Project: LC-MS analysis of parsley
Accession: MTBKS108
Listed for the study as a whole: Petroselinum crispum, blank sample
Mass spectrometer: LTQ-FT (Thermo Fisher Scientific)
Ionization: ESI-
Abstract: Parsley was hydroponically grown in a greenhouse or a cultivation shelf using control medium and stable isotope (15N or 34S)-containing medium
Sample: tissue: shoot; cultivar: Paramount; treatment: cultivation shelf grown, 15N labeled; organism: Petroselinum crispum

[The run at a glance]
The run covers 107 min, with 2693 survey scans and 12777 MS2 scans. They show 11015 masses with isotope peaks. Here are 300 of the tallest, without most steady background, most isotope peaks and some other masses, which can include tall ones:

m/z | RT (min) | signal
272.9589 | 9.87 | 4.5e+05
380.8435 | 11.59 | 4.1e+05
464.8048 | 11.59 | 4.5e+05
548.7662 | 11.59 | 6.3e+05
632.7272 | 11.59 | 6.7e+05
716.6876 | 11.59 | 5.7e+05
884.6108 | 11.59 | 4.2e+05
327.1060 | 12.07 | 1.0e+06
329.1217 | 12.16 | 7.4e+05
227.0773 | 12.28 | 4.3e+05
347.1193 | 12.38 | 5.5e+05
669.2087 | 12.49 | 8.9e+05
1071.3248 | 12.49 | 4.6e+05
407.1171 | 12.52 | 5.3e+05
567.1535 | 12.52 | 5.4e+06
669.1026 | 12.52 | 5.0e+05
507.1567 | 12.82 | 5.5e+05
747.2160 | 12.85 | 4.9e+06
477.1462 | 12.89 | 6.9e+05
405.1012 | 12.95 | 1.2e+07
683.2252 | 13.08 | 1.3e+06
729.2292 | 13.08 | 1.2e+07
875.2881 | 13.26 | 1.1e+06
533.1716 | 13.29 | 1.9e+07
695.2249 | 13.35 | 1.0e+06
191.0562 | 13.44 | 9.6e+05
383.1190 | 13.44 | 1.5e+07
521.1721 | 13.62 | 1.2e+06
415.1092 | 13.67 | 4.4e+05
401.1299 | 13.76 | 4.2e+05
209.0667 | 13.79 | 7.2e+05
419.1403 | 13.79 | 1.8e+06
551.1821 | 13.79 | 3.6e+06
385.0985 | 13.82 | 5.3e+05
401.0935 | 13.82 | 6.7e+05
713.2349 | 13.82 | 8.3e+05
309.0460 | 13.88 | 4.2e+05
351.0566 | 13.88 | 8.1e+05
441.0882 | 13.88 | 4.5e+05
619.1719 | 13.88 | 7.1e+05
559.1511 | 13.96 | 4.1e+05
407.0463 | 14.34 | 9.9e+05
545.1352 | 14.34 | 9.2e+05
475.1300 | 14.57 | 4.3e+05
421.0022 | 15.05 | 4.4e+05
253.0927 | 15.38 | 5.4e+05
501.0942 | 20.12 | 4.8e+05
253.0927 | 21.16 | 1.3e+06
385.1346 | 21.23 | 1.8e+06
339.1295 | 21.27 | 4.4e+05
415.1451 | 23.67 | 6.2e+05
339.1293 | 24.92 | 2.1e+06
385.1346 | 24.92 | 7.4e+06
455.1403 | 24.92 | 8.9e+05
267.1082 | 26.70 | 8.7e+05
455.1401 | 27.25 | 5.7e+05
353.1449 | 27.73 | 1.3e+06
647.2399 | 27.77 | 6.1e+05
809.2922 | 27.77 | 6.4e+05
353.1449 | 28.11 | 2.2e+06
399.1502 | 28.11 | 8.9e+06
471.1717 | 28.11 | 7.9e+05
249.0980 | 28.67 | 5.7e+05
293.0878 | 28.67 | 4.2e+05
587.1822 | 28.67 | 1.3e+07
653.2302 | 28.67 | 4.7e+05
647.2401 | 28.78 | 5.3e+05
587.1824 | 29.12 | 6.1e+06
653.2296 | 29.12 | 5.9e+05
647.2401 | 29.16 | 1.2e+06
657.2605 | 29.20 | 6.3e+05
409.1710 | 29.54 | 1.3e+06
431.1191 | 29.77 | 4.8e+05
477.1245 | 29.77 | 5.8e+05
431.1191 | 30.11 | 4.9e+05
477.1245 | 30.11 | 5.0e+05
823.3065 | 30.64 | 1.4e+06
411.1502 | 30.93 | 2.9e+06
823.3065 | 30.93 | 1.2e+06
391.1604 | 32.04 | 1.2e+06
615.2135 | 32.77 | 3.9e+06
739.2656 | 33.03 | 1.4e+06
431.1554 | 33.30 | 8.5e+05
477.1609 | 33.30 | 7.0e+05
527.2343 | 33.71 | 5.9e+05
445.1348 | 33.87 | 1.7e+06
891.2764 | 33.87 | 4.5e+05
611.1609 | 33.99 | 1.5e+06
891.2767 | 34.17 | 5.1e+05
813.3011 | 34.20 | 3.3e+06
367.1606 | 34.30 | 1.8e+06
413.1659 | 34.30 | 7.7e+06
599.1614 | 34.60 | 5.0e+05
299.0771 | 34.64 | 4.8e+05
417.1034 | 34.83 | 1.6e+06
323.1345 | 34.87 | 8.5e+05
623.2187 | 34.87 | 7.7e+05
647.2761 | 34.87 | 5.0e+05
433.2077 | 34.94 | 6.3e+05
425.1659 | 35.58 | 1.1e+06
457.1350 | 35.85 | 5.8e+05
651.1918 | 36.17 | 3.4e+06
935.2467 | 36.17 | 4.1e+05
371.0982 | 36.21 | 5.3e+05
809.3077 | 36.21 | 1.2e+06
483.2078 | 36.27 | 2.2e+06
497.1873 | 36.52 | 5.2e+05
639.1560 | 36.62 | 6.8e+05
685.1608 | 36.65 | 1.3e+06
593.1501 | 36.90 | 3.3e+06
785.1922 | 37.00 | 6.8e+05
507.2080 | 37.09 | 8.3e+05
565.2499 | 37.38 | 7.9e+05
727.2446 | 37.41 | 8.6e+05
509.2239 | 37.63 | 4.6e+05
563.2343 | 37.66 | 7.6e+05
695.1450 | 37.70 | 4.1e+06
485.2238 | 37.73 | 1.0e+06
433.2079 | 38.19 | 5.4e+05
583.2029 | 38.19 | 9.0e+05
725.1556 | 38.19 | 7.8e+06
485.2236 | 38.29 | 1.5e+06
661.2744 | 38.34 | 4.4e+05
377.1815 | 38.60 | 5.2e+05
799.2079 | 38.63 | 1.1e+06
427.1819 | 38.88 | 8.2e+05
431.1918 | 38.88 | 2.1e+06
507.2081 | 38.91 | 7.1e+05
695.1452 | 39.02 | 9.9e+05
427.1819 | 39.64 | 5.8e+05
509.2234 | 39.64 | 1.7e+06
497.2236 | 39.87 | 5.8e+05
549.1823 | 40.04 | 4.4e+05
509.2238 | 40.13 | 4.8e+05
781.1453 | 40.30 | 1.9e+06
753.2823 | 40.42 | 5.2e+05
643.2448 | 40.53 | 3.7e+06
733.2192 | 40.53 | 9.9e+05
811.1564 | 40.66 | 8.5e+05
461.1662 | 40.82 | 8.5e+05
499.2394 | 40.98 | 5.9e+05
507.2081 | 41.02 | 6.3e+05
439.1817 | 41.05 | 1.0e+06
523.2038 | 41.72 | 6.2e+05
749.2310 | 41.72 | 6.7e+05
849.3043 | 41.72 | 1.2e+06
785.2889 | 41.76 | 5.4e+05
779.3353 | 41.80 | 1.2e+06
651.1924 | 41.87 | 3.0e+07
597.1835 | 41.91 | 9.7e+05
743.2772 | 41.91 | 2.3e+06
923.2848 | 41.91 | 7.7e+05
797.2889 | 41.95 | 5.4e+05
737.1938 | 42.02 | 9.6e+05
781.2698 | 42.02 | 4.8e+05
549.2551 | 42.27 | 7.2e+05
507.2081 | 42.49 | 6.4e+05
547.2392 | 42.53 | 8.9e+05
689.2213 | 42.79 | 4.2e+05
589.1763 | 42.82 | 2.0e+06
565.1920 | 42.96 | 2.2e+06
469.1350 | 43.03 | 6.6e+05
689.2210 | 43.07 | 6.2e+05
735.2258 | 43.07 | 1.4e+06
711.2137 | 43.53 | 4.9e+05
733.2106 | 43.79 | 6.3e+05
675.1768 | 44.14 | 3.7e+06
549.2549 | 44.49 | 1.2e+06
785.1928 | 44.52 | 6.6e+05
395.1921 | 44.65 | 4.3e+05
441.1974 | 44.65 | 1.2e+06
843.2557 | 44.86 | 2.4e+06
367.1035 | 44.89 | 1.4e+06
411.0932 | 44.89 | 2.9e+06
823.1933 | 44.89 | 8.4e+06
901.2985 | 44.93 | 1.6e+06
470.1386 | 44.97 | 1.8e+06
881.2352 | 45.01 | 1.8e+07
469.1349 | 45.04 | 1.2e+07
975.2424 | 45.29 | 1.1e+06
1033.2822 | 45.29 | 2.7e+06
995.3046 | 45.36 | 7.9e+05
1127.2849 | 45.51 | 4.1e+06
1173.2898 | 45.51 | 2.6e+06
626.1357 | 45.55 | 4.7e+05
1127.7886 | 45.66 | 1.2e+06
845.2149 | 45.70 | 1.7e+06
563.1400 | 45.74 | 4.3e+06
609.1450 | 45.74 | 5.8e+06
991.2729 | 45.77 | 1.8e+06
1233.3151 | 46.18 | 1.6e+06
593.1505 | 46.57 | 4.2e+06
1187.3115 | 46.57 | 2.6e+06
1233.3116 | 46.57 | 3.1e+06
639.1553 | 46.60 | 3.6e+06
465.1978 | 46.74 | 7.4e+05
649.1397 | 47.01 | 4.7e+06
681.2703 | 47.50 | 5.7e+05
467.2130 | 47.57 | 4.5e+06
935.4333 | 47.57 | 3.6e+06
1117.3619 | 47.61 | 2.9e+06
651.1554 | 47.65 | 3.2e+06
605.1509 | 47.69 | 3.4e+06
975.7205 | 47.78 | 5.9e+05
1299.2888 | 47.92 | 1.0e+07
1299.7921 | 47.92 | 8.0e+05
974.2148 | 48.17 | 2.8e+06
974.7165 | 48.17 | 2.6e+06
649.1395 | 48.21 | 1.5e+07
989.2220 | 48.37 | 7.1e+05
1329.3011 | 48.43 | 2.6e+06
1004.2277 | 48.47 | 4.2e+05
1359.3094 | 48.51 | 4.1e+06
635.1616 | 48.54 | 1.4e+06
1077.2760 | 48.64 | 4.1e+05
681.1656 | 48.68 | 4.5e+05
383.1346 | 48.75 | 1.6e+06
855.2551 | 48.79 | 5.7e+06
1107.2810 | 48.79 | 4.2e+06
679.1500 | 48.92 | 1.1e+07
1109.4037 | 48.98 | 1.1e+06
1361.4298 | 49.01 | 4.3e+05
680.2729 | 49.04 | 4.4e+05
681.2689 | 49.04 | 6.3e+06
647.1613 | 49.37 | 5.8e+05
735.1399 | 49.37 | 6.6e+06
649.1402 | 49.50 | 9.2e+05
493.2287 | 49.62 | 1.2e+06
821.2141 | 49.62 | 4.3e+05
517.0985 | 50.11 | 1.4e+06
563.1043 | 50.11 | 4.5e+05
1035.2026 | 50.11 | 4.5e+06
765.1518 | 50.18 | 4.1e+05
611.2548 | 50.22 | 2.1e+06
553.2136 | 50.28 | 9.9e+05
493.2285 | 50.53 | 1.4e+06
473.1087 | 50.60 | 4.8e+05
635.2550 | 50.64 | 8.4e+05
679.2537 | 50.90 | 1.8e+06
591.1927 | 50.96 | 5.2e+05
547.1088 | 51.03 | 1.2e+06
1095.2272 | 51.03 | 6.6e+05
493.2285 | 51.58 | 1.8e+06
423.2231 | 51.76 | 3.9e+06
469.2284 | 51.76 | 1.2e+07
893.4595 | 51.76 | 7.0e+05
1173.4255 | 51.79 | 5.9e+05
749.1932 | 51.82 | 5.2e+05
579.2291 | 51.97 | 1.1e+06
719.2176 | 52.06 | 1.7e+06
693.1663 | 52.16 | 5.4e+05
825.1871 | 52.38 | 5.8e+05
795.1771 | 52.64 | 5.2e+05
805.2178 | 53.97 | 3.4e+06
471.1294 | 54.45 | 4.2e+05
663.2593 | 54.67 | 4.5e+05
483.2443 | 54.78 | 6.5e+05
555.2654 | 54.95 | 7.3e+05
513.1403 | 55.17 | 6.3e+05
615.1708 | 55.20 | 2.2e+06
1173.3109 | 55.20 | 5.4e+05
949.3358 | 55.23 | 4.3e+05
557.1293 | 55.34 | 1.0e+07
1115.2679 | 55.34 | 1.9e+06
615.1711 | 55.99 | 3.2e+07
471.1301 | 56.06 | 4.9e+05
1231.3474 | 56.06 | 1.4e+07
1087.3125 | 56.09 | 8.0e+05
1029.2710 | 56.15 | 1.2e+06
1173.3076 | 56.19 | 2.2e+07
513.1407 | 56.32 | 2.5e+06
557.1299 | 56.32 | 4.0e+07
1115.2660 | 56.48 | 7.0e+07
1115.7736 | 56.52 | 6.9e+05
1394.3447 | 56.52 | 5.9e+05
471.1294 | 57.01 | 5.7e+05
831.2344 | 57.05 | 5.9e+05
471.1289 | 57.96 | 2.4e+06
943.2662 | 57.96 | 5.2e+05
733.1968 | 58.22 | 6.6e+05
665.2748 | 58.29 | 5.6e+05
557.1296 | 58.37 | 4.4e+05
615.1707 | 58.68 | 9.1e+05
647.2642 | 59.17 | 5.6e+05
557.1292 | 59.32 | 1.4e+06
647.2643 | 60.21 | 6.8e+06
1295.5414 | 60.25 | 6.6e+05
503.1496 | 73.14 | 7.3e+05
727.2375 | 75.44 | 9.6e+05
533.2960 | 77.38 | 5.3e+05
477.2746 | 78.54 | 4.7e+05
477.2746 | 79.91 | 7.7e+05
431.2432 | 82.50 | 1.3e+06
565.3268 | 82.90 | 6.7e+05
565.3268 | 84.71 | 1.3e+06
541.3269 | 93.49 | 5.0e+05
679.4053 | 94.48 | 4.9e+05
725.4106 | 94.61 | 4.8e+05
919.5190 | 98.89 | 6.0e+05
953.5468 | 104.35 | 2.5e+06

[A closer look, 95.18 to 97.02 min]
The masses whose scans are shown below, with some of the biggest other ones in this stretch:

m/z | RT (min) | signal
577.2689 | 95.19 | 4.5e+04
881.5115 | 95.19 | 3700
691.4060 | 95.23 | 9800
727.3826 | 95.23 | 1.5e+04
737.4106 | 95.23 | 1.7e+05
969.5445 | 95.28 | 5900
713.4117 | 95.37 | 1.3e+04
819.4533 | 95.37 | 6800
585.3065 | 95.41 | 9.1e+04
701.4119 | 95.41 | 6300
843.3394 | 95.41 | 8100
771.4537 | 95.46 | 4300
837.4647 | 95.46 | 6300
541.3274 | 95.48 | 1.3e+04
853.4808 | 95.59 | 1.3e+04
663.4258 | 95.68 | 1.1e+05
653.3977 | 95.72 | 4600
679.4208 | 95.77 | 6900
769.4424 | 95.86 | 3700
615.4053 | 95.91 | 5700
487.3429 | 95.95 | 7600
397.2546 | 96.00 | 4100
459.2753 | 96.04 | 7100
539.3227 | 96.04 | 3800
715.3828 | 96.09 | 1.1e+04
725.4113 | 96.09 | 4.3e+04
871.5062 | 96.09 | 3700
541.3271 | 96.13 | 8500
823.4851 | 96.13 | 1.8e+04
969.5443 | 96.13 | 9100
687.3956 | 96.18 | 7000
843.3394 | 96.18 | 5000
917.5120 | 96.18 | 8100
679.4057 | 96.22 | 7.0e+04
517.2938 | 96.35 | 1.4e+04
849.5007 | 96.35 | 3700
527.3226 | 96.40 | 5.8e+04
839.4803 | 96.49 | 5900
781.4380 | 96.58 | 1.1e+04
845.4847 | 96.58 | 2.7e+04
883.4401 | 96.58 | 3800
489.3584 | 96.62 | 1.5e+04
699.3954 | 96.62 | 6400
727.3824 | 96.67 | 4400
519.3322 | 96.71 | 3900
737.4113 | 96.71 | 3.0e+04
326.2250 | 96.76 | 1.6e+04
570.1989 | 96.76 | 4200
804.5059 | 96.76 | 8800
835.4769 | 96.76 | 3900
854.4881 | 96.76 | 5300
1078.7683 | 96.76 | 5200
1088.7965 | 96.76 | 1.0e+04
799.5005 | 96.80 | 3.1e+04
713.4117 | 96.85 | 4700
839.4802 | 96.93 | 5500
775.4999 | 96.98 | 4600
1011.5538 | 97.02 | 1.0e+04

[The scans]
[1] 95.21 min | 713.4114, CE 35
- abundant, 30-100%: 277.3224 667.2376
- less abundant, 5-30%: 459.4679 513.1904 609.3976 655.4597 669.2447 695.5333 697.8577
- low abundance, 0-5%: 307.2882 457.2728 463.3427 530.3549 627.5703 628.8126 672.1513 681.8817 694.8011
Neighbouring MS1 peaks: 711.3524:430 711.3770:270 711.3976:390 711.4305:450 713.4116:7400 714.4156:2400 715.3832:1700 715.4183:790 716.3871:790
Best ion formula, uncertain: C37H61O13-. Some main peaks are unassigned, so the spectrum may be mixed.

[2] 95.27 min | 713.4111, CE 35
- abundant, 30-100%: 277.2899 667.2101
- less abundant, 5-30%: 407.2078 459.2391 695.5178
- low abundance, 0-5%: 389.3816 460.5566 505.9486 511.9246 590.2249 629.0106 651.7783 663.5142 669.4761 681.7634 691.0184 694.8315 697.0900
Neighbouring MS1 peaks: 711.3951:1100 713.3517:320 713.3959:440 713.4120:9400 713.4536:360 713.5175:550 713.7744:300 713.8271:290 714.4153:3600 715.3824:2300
Best ion formula, uncertain: C37H61O13-. Some main peaks are unassigned, so the spectrum may be mixed.

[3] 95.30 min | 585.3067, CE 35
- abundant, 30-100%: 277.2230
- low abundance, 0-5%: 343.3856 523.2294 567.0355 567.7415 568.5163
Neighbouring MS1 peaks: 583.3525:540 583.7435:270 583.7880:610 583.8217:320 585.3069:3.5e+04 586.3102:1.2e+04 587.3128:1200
Best ion formula, uncertain: C33H45O9-. Some main peaks are unassigned, so the spectrum may be mixed.

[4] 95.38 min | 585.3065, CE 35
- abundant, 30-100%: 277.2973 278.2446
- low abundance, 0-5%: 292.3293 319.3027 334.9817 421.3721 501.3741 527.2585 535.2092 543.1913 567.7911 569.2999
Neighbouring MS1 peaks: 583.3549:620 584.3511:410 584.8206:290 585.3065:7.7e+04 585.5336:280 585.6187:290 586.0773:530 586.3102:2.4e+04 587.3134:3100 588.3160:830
Best ion formula, uncertain: C33H45O9-. This scan alone may not settle the call. Some main peaks are unassigned, so the spectrum may be mixed.

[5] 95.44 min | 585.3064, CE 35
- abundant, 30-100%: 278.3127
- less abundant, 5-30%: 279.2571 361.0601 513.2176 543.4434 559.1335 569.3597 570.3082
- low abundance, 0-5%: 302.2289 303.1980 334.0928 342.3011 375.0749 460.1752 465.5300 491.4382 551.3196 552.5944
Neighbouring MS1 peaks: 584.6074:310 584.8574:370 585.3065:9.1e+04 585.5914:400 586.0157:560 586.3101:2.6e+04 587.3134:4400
Best ion formula, uncertain: C33H45O9-. This scan alone may not settle the call. Some main peaks are unassigned, so the spectrum may be mixed.

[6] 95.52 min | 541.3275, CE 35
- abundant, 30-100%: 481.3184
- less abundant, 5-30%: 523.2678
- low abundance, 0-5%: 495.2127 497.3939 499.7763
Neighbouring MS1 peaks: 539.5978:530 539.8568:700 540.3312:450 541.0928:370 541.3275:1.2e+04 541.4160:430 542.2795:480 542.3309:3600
Ranked ion formulas (unconfirmed): C31H45N2O6-, score 0.30.

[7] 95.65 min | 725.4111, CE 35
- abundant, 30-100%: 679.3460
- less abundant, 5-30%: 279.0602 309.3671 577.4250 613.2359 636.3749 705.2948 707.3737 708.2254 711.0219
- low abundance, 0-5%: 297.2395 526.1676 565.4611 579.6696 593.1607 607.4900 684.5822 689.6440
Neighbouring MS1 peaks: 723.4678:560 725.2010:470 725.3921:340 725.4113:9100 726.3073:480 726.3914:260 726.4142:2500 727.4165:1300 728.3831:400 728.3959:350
Best ion formula, uncertain: C38H61O13-. This scan alone may not settle the call. Some main peaks are unassigned, so the spectrum may be mixed.

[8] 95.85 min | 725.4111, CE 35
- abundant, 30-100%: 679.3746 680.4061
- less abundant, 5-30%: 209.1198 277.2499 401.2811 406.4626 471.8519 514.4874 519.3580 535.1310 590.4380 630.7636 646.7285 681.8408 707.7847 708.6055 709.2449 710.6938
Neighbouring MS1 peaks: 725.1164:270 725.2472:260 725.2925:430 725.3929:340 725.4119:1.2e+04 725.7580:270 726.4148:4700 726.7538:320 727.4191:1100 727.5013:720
Best ion formula, uncertain: C38H61O13-. This scan alone may not settle the call. Some main peaks are unassigned, so the spectrum may be mixed.

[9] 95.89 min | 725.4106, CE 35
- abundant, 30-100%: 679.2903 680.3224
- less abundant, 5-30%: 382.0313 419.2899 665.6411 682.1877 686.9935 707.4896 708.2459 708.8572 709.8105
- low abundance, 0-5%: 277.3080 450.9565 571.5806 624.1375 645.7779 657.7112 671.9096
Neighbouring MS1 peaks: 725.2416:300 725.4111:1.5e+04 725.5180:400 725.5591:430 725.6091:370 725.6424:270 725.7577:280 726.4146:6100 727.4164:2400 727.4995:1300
Best ion formula, uncertain: C38H61O13-. Some main peaks are unassigned, so the spectrum may be mixed.

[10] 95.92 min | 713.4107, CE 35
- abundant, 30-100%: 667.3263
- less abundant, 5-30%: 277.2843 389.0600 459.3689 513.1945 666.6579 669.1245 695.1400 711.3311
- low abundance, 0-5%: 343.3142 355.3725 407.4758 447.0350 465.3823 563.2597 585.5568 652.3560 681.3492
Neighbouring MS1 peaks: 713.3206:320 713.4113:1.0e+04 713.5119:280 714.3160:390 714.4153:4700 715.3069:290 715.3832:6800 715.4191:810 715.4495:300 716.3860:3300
Best ion formula, uncertain: C37H61O13-. This scan alone may not settle the call. Some main peaks are unassigned, so the spectrum may be mixed.

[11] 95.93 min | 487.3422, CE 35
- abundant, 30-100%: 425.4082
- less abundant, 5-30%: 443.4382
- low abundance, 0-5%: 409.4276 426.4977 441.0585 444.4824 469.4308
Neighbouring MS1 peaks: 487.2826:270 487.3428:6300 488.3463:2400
Best ion formula, uncertain: C30H47O5-. This scan alone may not settle the call. Some main peaks are unassigned, so the spectrum may be mixed.

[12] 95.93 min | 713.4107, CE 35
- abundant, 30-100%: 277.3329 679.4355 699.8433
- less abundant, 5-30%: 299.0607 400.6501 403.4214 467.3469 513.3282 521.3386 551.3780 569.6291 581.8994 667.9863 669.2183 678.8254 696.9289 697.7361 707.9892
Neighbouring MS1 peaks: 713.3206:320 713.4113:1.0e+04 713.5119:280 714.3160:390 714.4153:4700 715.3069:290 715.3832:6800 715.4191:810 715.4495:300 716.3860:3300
Best ion formula, uncertain: C37H61O13-. This scan alone may not settle the call. Some main peaks are unassigned, so the spectrum may be mixed.

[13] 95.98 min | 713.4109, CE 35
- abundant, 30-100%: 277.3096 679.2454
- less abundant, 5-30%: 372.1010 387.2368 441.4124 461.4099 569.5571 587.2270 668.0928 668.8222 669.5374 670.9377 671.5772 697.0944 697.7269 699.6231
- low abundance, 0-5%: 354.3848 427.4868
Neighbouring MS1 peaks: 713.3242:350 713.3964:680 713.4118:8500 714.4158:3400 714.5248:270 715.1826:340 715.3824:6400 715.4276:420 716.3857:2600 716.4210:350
Best ion formula, uncertain: C37H61O13-. Some main peaks are unassigned, so the spectrum may be mixed.

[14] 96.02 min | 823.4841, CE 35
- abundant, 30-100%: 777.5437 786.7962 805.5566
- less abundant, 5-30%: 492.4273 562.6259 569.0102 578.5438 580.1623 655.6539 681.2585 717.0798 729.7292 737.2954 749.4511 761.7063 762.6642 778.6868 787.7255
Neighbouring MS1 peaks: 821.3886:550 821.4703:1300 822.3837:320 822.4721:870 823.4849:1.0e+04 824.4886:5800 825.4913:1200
Best ion formula, uncertain: C44H71O14-. Some main peaks are unassigned, so the spectrum may be mixed.

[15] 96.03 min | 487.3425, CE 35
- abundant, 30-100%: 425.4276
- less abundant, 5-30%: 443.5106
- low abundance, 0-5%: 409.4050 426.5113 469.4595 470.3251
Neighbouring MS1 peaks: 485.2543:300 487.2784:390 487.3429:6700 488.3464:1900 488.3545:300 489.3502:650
Best ion formula, uncertain: C30H47O5-. Some main peaks are unassigned, so the spectrum may be mixed.

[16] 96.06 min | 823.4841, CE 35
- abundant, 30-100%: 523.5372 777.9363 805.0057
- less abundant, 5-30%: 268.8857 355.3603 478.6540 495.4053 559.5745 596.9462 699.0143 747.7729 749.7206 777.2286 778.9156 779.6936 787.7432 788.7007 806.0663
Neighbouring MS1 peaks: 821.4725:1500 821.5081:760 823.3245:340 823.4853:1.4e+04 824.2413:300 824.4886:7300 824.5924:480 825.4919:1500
Best ion formula, uncertain: C44H71O14-. Some main peaks are unassigned, so the spectrum may be mixed.

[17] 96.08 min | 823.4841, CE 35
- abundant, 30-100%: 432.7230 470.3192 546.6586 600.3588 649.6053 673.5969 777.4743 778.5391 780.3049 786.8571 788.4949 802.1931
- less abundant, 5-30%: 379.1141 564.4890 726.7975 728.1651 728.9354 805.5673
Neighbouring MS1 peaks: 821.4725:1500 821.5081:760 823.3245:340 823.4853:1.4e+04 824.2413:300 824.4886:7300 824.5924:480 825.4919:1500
Best ion formula, uncertain: C44H71O14-. Some main peaks are unassigned, so the spectrum may be mixed.

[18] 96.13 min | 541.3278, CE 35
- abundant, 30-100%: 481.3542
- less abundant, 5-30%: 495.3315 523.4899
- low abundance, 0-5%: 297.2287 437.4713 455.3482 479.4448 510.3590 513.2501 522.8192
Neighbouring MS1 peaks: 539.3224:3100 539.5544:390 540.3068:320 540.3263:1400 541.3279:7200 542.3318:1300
Ranked ion formulas (unconfirmed): C23H51N4O6P2-, score 0.46.

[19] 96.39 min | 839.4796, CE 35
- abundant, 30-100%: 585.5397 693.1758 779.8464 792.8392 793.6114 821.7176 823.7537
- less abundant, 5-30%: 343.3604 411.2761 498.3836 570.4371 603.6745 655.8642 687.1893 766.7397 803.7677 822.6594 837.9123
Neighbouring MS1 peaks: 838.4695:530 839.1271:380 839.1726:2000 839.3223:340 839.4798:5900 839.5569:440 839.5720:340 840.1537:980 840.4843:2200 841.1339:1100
Best ion formula, uncertain: C44H71O15-. Some main peaks are unassigned, so the spectrum may be mixed.

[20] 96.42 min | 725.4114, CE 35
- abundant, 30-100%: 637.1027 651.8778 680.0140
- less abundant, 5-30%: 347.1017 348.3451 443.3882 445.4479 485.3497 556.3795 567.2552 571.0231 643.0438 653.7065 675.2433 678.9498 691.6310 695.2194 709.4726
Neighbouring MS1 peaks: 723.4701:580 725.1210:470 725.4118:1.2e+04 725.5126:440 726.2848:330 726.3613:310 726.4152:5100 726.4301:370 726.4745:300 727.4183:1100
Best ion formula, uncertain: C38H61O13-. Some main peaks are unassigned, so the spectrum may be mixed.

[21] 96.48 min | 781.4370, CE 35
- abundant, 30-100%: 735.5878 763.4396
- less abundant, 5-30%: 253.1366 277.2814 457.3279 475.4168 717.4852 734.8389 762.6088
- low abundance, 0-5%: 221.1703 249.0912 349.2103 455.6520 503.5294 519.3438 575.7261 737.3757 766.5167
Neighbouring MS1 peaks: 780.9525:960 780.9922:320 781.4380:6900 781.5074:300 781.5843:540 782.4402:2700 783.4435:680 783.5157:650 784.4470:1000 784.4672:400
Best ion formula, uncertain: C41H65O14-. Some main peaks are unassigned, so the spectrum may be mixed.

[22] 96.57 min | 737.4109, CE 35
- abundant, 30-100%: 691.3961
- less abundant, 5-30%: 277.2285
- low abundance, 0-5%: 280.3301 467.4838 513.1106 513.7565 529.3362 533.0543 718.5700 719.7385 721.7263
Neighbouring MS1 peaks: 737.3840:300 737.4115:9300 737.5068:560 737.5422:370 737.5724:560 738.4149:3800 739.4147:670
Best ion formula, uncertain: C39H61O13-.

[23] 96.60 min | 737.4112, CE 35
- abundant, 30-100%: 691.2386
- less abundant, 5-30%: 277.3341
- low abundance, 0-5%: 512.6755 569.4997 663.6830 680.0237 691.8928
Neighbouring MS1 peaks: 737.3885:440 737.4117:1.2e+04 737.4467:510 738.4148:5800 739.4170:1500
Best ion formula, uncertain: C39H61O13-. This scan alone may not settle the call. Some main peaks are unassigned, so the spectrum may be mixed.

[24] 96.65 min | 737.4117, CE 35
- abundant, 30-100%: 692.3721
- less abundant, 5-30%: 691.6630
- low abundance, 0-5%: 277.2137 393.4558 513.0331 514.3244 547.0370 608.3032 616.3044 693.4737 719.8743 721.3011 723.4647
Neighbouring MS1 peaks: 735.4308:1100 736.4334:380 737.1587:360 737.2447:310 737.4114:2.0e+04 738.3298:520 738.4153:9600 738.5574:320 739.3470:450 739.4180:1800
Best ion formula, uncertain: C39H61O13-. This scan alone may not settle the call.

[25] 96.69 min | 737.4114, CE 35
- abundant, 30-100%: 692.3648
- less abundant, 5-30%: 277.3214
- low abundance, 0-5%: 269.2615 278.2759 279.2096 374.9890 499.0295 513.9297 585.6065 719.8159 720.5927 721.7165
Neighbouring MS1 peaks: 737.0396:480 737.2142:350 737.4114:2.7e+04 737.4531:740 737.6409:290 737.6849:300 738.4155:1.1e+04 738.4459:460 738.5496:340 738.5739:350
Best ion formula, uncertain: C39H61O13-. This scan alone may not settle the call. Some main peaks are unassigned, so the spectrum may be mixed.

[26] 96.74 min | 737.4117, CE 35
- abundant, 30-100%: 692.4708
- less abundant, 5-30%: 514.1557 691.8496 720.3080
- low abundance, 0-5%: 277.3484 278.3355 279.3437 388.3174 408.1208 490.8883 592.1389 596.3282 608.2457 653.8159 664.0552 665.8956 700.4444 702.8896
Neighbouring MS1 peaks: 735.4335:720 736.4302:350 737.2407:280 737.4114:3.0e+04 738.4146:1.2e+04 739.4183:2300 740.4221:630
Best ion formula, uncertain: C39H61O13-. This scan alone may not settle the call. Some main peaks are unassigned, so the spectrum may be mixed.

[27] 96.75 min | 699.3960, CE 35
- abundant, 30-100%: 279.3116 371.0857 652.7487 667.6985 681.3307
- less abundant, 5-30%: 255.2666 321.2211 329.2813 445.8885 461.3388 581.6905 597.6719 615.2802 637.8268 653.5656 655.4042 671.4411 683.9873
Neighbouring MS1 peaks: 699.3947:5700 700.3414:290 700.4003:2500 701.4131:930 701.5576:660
Best ion formula, uncertain: C36H59O13-. Some main peaks are unassigned, so the spectrum may be mixed.

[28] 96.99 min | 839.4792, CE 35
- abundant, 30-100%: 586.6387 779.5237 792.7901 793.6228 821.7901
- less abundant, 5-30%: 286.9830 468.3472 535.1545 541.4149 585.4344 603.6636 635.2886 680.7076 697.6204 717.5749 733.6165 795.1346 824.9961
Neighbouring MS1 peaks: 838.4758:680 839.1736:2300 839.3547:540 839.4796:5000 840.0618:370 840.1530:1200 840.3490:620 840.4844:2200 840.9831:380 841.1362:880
Best ion formula, uncertain: C44H71O15-. Some main peaks are unassigned, so the spectrum may be mixed.

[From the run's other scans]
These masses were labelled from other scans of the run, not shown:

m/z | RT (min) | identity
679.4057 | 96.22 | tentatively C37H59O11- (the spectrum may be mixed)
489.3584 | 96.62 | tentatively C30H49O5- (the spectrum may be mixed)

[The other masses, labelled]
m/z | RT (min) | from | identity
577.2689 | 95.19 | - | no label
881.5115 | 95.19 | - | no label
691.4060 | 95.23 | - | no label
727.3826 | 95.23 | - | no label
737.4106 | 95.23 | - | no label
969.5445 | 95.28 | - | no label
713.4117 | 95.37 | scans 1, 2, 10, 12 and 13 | tentatively C37H61O13- (the spectrum may be mixed)
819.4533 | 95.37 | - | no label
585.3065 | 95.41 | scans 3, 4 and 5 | tentatively C33H45O9- (the spectrum may be mixed)
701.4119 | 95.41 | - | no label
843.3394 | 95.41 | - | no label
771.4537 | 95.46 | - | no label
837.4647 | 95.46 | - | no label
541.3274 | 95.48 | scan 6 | no label
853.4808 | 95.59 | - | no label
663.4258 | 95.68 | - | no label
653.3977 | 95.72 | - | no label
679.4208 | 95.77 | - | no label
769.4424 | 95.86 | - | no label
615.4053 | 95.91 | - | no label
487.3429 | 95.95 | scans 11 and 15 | tentatively C30H47O5- (the spectrum may be mixed)
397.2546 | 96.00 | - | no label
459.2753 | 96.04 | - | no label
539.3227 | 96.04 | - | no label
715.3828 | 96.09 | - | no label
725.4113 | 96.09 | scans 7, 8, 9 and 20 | tentatively C38H61O13- (the spectrum may be mixed)
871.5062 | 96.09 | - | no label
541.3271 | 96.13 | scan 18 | no label
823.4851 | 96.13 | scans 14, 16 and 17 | tentatively C44H71O14- (the spectrum may be mixed)
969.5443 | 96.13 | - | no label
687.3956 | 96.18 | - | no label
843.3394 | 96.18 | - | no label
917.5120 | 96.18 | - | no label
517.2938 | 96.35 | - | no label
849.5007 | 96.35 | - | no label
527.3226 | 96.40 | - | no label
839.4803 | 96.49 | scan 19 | tentatively C44H71O15- (the spectrum may be mixed)
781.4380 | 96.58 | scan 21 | tentatively C41H65O14- (the spectrum may be mixed)
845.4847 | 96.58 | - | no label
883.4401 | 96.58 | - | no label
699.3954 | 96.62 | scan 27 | tentatively C36H59O13- (the spectrum may be mixed)
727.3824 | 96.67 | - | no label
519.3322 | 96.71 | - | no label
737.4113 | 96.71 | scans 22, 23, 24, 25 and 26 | tentatively C39H61O13-
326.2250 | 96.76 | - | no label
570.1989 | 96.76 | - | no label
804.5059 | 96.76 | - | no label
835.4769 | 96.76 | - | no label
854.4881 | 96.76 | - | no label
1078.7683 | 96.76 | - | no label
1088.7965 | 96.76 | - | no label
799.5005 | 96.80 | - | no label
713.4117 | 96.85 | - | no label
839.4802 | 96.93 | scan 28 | tentatively C44H71O15- (the spectrum may be mixed)
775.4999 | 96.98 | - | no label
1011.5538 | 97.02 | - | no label